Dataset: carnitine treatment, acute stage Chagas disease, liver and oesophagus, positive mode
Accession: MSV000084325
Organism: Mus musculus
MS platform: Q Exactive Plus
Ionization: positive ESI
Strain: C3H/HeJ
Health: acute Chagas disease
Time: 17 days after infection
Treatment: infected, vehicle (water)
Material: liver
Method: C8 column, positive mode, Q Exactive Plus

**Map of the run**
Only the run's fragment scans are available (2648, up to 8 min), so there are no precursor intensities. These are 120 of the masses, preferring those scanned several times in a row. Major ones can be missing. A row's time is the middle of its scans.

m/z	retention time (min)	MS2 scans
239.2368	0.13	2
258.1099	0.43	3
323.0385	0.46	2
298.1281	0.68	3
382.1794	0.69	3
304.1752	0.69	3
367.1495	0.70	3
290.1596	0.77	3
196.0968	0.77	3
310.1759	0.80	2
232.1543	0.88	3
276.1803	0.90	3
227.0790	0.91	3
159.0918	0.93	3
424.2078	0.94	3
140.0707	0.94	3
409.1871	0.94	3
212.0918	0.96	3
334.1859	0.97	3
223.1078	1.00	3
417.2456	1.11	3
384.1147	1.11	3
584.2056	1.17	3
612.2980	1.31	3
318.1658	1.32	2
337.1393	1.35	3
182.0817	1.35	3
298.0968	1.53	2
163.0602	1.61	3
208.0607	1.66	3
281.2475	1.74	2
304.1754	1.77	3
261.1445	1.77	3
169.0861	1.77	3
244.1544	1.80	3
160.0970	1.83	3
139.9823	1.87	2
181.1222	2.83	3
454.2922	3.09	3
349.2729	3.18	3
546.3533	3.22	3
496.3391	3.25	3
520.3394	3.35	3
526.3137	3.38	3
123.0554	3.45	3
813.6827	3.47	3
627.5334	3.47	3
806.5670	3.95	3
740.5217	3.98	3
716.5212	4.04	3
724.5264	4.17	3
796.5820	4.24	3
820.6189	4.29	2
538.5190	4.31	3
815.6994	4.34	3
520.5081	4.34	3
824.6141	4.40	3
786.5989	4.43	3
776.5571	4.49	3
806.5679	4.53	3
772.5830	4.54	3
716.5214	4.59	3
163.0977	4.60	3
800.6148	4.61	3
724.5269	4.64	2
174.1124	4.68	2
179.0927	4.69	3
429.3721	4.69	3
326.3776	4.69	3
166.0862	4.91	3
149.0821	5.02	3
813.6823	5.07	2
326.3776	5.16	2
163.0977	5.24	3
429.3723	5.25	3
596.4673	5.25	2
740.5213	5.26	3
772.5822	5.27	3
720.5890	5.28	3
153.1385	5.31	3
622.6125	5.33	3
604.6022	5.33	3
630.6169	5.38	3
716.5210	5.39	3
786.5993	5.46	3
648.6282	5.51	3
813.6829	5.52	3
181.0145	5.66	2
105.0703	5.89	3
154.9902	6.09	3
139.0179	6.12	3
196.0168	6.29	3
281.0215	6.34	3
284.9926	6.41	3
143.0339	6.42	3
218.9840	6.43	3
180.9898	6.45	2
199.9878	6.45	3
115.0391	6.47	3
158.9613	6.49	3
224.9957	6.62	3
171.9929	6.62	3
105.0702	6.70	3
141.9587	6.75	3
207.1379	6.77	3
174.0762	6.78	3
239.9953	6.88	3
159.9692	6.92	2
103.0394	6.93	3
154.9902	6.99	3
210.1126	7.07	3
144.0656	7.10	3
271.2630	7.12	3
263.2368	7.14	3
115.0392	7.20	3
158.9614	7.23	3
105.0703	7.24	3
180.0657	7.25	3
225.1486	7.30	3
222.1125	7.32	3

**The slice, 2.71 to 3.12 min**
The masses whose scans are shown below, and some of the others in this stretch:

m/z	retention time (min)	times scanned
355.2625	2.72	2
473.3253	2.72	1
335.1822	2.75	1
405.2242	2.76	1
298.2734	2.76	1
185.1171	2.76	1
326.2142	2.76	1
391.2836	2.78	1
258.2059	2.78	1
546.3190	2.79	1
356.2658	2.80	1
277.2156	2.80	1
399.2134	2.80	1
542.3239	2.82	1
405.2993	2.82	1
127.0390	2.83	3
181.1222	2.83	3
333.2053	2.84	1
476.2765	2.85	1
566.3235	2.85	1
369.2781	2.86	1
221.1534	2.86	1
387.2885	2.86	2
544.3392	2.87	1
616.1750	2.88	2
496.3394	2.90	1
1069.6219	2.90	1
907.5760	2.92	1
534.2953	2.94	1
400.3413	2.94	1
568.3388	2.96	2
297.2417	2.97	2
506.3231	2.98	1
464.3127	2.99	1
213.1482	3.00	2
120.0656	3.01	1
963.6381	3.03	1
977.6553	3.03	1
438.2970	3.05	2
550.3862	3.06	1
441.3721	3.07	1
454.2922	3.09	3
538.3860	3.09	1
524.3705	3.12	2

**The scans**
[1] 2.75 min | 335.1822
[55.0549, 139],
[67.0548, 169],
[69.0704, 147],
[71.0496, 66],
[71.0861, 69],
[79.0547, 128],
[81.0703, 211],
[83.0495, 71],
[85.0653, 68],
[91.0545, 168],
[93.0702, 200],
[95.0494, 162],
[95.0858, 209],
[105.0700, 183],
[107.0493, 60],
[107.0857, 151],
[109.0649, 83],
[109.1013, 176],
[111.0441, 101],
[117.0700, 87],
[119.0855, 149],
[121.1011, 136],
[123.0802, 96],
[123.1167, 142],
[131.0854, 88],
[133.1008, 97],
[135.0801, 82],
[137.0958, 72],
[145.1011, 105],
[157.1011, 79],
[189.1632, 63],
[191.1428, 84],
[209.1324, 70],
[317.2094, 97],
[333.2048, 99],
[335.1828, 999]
Candidate ion formulas, none certain: C17H28NaO5+ 0.10. Small ions: 157.1011 C12H13+, 145.1011 C11H13+, 133.1008 C10H13+, 131.0854 C10H11+, 123.1167 C9H15+, 121.1011 C9H13+, 119.0855 C9H11+, 117.0700 C9H9+, 111.0441 C6H7O2+, 109.1013 C8H13+, 109.0649 C7H9O+, 107.0857 C8H11+, 107.0493 C7H7O+, 105.0700 C8H9+, 95.0858 C7H11+, 95.0494 C6H7O+, 93.0702 C7H9+, 91.0545 C7H7+, 85.0653 C5H9O+, 83.0495 C5H7O+, 81.0703 C6H9+, 79.0547 C6H7+, 71.0861 C5H11+, 71.0496 C4H7O+, 69.0704 C5H9+, 67.0548 C5H7+, 55.0549 C4H7+. Often a marker: 91.0545 (benzyl or tropylium); isomers are possible.

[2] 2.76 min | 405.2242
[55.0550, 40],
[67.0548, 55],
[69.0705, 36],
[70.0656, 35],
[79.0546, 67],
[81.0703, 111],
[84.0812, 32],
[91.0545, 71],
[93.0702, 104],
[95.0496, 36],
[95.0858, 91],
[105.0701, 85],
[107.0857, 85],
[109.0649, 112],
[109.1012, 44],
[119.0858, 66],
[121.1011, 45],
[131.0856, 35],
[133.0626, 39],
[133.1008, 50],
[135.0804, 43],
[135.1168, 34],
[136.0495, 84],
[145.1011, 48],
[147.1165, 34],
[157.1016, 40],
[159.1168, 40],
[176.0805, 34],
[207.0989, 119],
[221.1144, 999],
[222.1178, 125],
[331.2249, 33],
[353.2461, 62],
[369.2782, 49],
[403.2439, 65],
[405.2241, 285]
Ion C21H34NaO6+, likely [M+Na]+ of C21H34O6; structure open.
Peaks:
55.0550 = C4H7+
67.0548 = C5H7+
79.0546 = C6H7+
81.0703 = C6H9+
91.0545 = C7H7+
93.0702 = C7H9+
95.0858 = C7H11+
105.0701 = C8H9+
107.0857 = C8H11+
109.0649 = C7H9O+
109.1012 = C8H13+
119.0858 = C9H11+
121.1011 = C9H13+
133.1008 = C10H13+
135.0804 = C9H11O+
145.1011 = C11H13+
159.1168 = C12H15+
207.0989 = C10H16NaO3+
221.1144 = C11H18NaO3+
405.2241 = precursor

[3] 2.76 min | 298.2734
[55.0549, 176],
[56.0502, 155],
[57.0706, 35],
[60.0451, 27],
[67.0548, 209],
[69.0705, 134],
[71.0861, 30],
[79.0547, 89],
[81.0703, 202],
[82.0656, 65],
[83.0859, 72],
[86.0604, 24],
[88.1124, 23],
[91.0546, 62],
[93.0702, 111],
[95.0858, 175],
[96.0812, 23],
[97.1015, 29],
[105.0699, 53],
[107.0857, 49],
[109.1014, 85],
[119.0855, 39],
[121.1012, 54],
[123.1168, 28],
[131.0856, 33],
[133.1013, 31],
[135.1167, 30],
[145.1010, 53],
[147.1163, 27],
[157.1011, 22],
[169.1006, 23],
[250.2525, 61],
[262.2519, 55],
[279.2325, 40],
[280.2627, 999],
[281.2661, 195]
Composition C18H36NO2+; not identified further.

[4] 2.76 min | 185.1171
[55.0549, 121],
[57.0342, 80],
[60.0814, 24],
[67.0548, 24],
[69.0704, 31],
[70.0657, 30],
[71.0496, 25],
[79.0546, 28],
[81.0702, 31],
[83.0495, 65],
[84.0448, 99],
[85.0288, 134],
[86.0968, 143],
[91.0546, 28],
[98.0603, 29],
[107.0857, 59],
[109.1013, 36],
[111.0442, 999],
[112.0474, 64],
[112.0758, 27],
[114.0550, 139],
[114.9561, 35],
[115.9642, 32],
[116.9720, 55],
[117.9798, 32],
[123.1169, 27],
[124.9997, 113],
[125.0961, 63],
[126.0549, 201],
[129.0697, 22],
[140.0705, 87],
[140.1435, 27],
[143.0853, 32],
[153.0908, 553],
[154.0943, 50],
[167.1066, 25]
Losses from the precursor: CH4O to 153.0908. Small ions: 114.0550 C5H8NO2+, 111.0442 C6H7O2+, 107.0857 C8H11+, 85.0288 C4H5O2+, 83.0495 C5H7O+, 57.0342 C3H5O+, 55.0549 C4H7+.

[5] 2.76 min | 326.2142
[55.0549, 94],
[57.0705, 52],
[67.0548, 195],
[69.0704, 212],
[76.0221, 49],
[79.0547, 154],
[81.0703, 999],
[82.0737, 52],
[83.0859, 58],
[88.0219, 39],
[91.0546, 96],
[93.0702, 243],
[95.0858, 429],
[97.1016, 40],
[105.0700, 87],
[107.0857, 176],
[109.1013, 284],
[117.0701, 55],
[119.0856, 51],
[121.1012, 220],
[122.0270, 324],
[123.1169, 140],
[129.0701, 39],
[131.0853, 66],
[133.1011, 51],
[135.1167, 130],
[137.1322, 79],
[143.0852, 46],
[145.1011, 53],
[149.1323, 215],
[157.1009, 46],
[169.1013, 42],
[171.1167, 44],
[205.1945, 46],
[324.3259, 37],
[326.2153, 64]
Tentatively S-farnesylcysteine, CC(C)=CCCC(C)=CCCC(C)=CCSCC(N)C(=O)O (C18H31NO2S, [M+H]+). Likely class: Prenol lipids.
Possible structures for C18H31NO2S [M+H]+ (probability):
0.69 S-farnesylcysteine, CC(C)=CCCC(C)=CCCC(C)=CCSCC(N)C(=O)O
0.08 CC(C)=CCCC(C)=CCCC(C)=CCNC(CS)C(=O)O
0.23 something else
Peaks:
55.0549 = C4H7+
57.0705 = C4H9+
67.0548 = C5H7+
69.0704 = C5H9+
76.0221 = C2H6NS+
79.0547 = C6H7+
81.0703 = C6H9+
83.0859 = C6H11+
91.0546 = C7H7+
93.0702 = C7H9+
95.0858 = C7H11+
105.0700 = C8H9+
107.0857 = C8H11+
109.1013 = C8H13+
117.0701 = C9H9+
119.0856 = C9H11+
121.1012 = C9H13+
122.0270 = C3H8NO2S+
123.1169 = C9H15+
131.0853 = C10H11+
133.1011 = C10H13+
135.1167 = C10H15+
137.1322 = C10H17+
143.0852 = C11H11+
145.1011 = C11H13+
149.1323 = C11H17+
157.1009 = C12H13+
169.1013 = C13H13+
171.1167 = C13H15+
205.1945 = C15H25+
326.2153 = precursor

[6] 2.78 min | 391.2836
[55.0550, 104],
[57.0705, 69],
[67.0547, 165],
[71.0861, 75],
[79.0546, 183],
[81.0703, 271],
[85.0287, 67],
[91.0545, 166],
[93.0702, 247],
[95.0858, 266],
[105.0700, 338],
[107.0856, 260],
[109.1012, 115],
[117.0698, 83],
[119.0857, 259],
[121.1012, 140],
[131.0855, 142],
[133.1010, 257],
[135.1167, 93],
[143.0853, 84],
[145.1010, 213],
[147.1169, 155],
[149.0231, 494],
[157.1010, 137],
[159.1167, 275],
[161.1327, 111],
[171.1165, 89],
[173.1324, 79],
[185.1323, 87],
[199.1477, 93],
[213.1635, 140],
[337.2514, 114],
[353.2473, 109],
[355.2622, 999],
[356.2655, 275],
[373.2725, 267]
Composition C24H39O4+; not identified further. Likely class: Steroids and steroid derivatives.
Peaks:
55.0550 = C4H7+
57.0705 = C4H9+
67.0547 = C5H7+
71.0861 = C5H11+
79.0546 = C6H7+
81.0703 = C6H9+
85.0287 = C4H5O2+
91.0545 = C7H7+
93.0702 = C7H9+
95.0858 = C7H11+
105.0700 = C8H9+
107.0856 = C8H11+
109.1012 = C8H13+
117.0698 = C9H9+
119.0857 = C9H11+
121.1012 = C9H13+
131.0855 = C10H11+
133.1010 = C10H13+
135.1167 = C10H15+
143.0853 = C11H11+
145.1010 = C11H13+
147.1169 = C11H15+
149.0231 = C8H5O3+
157.1010 = C12H13+
159.1167 = C12H15+
161.1327 = C12H17+
171.1165 = C13H15+
173.1324 = C13H17+
185.1323 = C14H17+
199.1477 = C15H19+
213.1635 = C16H21+

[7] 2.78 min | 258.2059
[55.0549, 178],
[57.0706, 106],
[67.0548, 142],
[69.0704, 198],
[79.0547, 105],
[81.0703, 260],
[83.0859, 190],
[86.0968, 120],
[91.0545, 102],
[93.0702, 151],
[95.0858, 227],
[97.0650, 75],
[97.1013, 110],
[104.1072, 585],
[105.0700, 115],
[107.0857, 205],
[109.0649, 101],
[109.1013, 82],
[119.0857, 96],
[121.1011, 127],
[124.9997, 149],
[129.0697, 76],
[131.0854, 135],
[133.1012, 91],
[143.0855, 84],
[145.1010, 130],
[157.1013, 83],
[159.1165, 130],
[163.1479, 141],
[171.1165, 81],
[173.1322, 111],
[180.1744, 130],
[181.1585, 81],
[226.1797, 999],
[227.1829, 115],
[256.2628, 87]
Ion C14H28NO3+, likely [M+H]+ of C14H27NO3; structure open.
Possible structures for C14H27NO3 [M+H]+ (probability):
0.11 14-amino-14-oxotetradecanoic acid, NC(=O)CCCCCCCCCCCCC(=O)O (in silico)
0.89 something else
Peaks:
55.0549 = C4H7+
57.0706 = C4H9+
67.0548 = C5H7+
69.0704 = C5H9+
79.0547 = C6H7+
81.0703 = C6H9+
83.0859 = C6H11+
86.0968 = C5H12N+
91.0545 = C7H7+
93.0702 = C7H9+
95.0858 = C7H11+
97.0650 = C6H9O+
97.1013 = C7H13+
104.1072 = C5H14NO+
105.0700 = C8H9+
107.0857 = C8H11+
109.0649 = C7H9O+
109.1013 = C8H13+
119.0857 = C9H11+
121.1011 = C9H13+
129.0697 = C10H9+
131.0854 = C10H11+
133.1012 = C10H13+
145.1010 = C11H13+
159.1165 = C12H15+
163.1479 = C12H19+
173.1322 = C13H17+
180.1744 = C12H22N+ (loss of C2H6O3)
181.1585 = C12H21O+ (loss of C2H7NO2)
226.1797 = C13H24NO2+ (loss of CH4O)

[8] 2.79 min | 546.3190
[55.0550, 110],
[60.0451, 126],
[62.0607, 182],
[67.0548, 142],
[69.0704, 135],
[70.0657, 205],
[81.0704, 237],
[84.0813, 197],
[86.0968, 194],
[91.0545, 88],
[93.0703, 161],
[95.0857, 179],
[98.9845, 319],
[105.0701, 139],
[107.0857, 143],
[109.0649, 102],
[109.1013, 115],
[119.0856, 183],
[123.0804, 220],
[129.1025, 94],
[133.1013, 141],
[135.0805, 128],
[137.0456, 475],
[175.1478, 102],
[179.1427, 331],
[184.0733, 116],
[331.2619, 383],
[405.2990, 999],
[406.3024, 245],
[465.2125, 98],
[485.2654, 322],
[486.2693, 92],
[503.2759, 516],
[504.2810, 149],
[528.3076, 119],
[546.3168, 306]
Best ion formula, uncertain: C27H49NO8P+. This scan alone may not settle the call.
Peaks:
55.0550 = C4H7+
60.0451 = C2H6NO+
62.0607 = C2H8NO+
67.0548 = C5H7+
69.0704 = C5H9+
70.0657 = C4H8N+
81.0704 = C6H9+
84.0813 = C5H10N+
86.0968 = C5H12N+
91.0545 = C7H7+
93.0703 = C7H9+
95.0857 = C7H11+
98.9845 = H4O4P+
105.0701 = C8H9+
107.0857 = C8H11+
109.0649 = C7H9O+
109.1013 = C8H13+
119.0856 = C9H11+
123.0804 = C8H11O+
133.1013 = C10H13+
135.0805 = C9H11O+
137.0456 = C4H9O5+
175.1478 = C13H19+
179.1427 = C12H19O+
184.0733 = C5H15NO4P+
405.2990 = C25H41O4+
485.2654 = C25H42O7P+ (loss of C2H7NO)
503.2759 = C25H44O8P+ (loss of C2H5N)
528.3076 = C27H47NO7P+ (loss of H2O)
546.3168 = precursor

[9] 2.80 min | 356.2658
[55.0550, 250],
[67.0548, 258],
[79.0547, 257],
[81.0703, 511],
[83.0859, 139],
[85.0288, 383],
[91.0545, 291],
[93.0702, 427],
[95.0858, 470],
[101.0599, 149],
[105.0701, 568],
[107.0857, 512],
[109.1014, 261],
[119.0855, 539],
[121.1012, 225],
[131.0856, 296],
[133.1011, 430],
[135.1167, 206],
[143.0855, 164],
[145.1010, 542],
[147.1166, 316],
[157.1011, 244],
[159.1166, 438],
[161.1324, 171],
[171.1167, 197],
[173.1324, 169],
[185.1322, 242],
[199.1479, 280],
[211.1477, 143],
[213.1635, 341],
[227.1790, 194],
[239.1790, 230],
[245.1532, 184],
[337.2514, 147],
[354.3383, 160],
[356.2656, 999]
Small ions: 173.1324 C13H17+, 161.1324 C12H17+, 159.1166 C12H15+, 147.1166 C11H15+, 145.1010 C11H13+, 143.0855 C11H11+, 135.1167 C10H15+, 133.1011 C10H13+, 131.0856 C10H11+, 121.1012 C9H13+, 119.0855 C9H11+, 109.1014 C8H13+, 107.0857 C8H11+, 105.0701 C8H9+, 101.0599 C5H9O2+, 95.0858 C7H11+, 93.0702 C7H9+, 91.0545 C7H7+, 85.0288 C4H5O2+, 83.0859 C6H11+, 81.0703 C6H9+, 79.0547 C6H7+, 67.0548 C5H7+, 55.0550 C4H7+. Often a marker: 91.0545 (benzyl or tropylium); isomers are possible.

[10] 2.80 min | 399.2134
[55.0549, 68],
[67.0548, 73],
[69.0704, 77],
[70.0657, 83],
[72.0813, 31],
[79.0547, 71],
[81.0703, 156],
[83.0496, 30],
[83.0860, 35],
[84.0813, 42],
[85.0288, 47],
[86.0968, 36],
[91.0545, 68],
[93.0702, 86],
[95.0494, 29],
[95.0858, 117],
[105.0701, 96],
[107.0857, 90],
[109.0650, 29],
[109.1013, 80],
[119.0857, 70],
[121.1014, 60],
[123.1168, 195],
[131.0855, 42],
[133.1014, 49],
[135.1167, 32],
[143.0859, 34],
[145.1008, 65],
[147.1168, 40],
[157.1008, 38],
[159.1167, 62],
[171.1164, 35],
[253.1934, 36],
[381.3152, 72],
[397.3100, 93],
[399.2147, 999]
Small ions: 159.1167 C12H15+, 157.1008 C12H13+, 147.1168 C11H15+, 145.1008 C11H13+, 143.0859 C11H11+, 135.1167 C10H15+, 133.1014 C10H13+, 131.0855 C10H11+, 123.1168 C9H15+, 121.1014 C9H13+, 119.0857 C9H11+, 109.1013 C8H13+, 109.0650 C7H9O+, 107.0857 C8H11+, 105.0701 C8H9+, 95.0858 C7H11+, 95.0494 C6H7O+, 93.0702 C7H9+, 91.0545 C7H7+, 86.0968 C5H12N+, 85.0288 C4H5O2+, 84.0813 C5H10N+, 83.0860 C6H11+, 83.0496 C5H7O+, 81.0703 C6H9+, 79.0547 C6H7+, 72.0813 C4H10N+, 70.0657 C4H8N+, 69.0704 C5H9+, 67.0548 C5H7+, 55.0549 C4H7+. Often a marker: 91.0545 (benzyl or tropylium), 84.0813 (lysine or pipecolate immonium), 70.0657 (proline immonium); isomers are possible.

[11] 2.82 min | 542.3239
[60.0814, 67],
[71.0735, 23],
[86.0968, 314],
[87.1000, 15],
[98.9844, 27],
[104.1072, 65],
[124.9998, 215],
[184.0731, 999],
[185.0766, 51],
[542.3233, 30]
Best ion formula, uncertain: C26H50NNaO7P+. This ion alone may not settle the call.
Peaks:
60.0814 = C3H10N+
86.0968 = C5H12N+
104.1072 = C5H14NO+
542.3233 = precursor

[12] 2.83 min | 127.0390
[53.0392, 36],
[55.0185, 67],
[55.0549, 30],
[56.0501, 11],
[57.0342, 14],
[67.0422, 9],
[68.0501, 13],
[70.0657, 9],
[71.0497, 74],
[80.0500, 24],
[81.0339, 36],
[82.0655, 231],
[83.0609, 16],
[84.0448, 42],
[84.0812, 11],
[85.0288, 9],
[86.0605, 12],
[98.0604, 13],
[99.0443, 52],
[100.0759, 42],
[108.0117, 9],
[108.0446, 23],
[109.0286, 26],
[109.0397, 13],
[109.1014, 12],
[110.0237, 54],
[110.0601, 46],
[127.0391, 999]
Best ion formula, uncertain: C6H7O3+.

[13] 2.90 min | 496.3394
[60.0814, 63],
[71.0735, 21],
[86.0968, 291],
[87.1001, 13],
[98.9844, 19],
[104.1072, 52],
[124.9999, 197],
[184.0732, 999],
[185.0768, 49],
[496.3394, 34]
Lipid: LPC 16:0 (C24H50NO7P, [M+H]+).
Peaks:
60.0814 = C3H10N+
86.0968 = C5H12N+
104.1072 = C5H14NO+
124.9999 = C2H6O4P+
184.0732 = C5H15NO4P+
496.3394 = precursor

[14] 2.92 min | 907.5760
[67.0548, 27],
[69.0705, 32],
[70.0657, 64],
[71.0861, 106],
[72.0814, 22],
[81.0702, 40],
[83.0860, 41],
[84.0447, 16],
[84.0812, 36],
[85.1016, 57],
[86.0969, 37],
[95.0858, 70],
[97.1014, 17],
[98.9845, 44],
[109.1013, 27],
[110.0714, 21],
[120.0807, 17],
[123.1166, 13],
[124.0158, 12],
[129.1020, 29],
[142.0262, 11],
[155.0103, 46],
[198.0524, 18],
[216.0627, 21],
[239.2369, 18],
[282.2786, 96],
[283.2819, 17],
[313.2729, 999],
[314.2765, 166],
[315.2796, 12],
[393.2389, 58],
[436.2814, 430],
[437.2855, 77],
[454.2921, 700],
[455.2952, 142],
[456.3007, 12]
Composition C42H89N2O14P2+; not identified further.

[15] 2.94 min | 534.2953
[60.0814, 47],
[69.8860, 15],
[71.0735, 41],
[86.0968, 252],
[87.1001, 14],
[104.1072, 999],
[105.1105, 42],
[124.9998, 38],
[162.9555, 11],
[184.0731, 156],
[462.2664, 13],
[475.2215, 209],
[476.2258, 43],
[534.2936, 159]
Comes out with scan 13, and the two masses fit one molecule, C24H50NO7P, as [M+H]+ there and [M+K]+ here. Probably LPC 16:0, C24H50NO7P, as [M+K]+.
Peaks:
60.0814 = C3H10N+
86.0968 = C5H12N+
104.1072 = C5H14NO+
475.2215 = C21H41KO7P+ (loss of C3H9N)
534.2936 = precursor

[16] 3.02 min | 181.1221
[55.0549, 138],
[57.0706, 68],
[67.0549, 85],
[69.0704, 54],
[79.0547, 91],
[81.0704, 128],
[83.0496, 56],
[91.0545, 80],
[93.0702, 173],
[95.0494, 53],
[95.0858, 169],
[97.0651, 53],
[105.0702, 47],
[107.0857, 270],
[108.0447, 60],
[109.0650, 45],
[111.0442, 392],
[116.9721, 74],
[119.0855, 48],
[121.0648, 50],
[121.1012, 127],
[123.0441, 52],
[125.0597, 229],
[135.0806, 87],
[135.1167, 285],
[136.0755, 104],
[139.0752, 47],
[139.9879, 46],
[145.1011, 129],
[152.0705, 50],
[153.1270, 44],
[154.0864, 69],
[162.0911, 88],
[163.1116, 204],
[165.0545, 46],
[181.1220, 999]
Ion C11H17O2+, likely [M+H]+ of C11H16O2; structure open.
Peaks:
55.0549 = C4H7+
57.0706 = C4H9+
67.0549 = C5H7+
69.0704 = C5H9+
79.0547 = C6H7+
81.0704 = C6H9+
83.0496 = C5H7O+ (loss of C6H10O)
91.0545 = C7H7+ (loss of C4H10O2)
93.0702 = C7H9+ (loss of C4H8O2)
95.0494 = C6H7O+ (loss of C5H10O)
95.0858 = C7H11+ (loss of C4H6O2)
97.0651 = C6H9O+ (loss of C5H8O)
105.0702 = C8H9+ (loss of C3H8O2)
107.0857 = C8H11+ (loss of C3H6O2)
109.0650 = C7H9O+ (loss of C4H8O)
111.0442 = C6H7O2+ (loss of C5H10)
119.0855 = C9H11+ (loss of C2H6O2)
121.0648 = C8H9O+ (loss of C3H8O)
121.1012 = C9H13+ (loss of C2H4O2)
123.0441 = C7H7O2+ (loss of C4H10)
125.0597 = C7H9O2+ (loss of C4H8)
135.0806 = C9H11O+ (loss of C2H6O)
135.1167 = C10H15+ (loss of CH2O2)
139.0752 = C8H11O2+ (loss of C3H6)
145.1011 = C11H13+ (loss of 2 H2O)
153.1270 = C10H17O+ (loss of CO)
163.1116 = C11H15O+ (loss of H2O)
181.1220 = precursor

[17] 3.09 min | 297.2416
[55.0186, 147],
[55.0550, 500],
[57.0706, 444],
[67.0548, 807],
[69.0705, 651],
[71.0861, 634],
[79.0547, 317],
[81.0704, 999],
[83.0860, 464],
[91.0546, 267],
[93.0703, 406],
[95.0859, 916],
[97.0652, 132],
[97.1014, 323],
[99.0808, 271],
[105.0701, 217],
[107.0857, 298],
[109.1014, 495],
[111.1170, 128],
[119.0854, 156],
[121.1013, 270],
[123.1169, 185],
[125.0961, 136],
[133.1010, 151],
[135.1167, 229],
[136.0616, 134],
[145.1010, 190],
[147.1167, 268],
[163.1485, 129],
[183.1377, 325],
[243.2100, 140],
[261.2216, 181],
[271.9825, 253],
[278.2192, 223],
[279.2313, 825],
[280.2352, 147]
A weak lead: FA 18:1;O2, C18H34O4, [M+H-H2O]+.
Peaks:
55.0186 = C3H3O+
55.0550 = C4H7+
57.0706 = C4H9+
67.0548 = C5H7+
69.0705 = C5H9+
71.0861 = C5H11+
79.0547 = C6H7+
81.0704 = C6H9+
83.0860 = C6H11+
91.0546 = C7H7+
93.0703 = C7H9+
95.0859 = C7H11+
97.0652 = C6H9O+
97.1014 = C7H13+
99.0808 = C6H11O+
105.0701 = C8H9+
107.0857 = C8H11+
109.1014 = C8H13+
111.1170 = C8H15+
119.0854 = C9H11+
121.1013 = C9H13+
123.1169 = C9H15+
125.0961 = C8H13O+
133.1010 = C10H13+
135.1167 = C10H15+
145.1010 = C11H13+
147.1167 = C11H15+
163.1485 = C12H19+
183.1377 = C11H19O2+
261.2216 = C18H29O+ (loss of 2 H2O)
279.2313 = C18H31O2+ (loss of H2O)

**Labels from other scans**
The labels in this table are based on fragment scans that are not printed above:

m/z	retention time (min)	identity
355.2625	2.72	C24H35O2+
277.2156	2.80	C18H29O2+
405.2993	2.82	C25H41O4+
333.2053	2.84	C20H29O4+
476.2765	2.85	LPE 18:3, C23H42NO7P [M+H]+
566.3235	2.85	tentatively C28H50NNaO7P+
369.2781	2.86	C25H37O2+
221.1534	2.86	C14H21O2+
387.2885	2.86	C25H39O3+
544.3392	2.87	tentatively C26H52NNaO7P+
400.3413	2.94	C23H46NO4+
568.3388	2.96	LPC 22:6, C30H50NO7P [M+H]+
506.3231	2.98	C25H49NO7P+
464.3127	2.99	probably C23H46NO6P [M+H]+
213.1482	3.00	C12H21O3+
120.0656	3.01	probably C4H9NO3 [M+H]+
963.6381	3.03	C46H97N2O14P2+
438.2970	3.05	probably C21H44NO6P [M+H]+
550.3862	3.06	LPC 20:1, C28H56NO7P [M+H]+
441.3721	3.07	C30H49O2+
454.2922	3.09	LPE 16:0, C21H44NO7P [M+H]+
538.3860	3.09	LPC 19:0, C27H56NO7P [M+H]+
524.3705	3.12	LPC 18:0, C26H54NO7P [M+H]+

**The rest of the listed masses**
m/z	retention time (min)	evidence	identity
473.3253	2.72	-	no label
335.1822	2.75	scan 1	no label
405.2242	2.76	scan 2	probably C21H34O6 [M+Na]+
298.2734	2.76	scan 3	probably C18H36NO2+
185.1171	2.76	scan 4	no label
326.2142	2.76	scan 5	tentatively S-farnesylcysteine, C18H31NO2S [M+H]+
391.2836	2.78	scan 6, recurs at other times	C24H39O4+ (perhaps background, or a peak's tail)
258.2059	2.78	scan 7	probably C14H27NO3 [M+H]+
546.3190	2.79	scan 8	tentatively C27H49NO8P+
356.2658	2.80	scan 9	no label
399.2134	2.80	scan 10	no label
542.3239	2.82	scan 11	tentatively C26H50NNaO7P+
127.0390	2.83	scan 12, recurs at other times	tentatively C6H7O3+ (perhaps background, or a peak's tail)
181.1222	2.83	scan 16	probably C11H16O2 [M+H]+
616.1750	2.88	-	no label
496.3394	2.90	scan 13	LPC 16:0, C24H50NO7P [M+H]+
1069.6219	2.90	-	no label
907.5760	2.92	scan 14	probably C42H89N2O14P2+
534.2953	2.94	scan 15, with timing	probably [M+K]+ of the molecule that gives 496.3394 (LPC 16:0)
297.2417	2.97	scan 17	tentatively FA 18:1;O2, C18H34O4 [M+H-H2O]+
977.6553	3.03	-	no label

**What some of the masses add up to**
- At 2.90 min, 2 masses probably come from one molecule, LPC 16:0 (C24H50NO7P): 496.3394 [M+H]+ and 534.2953 [M+K]+.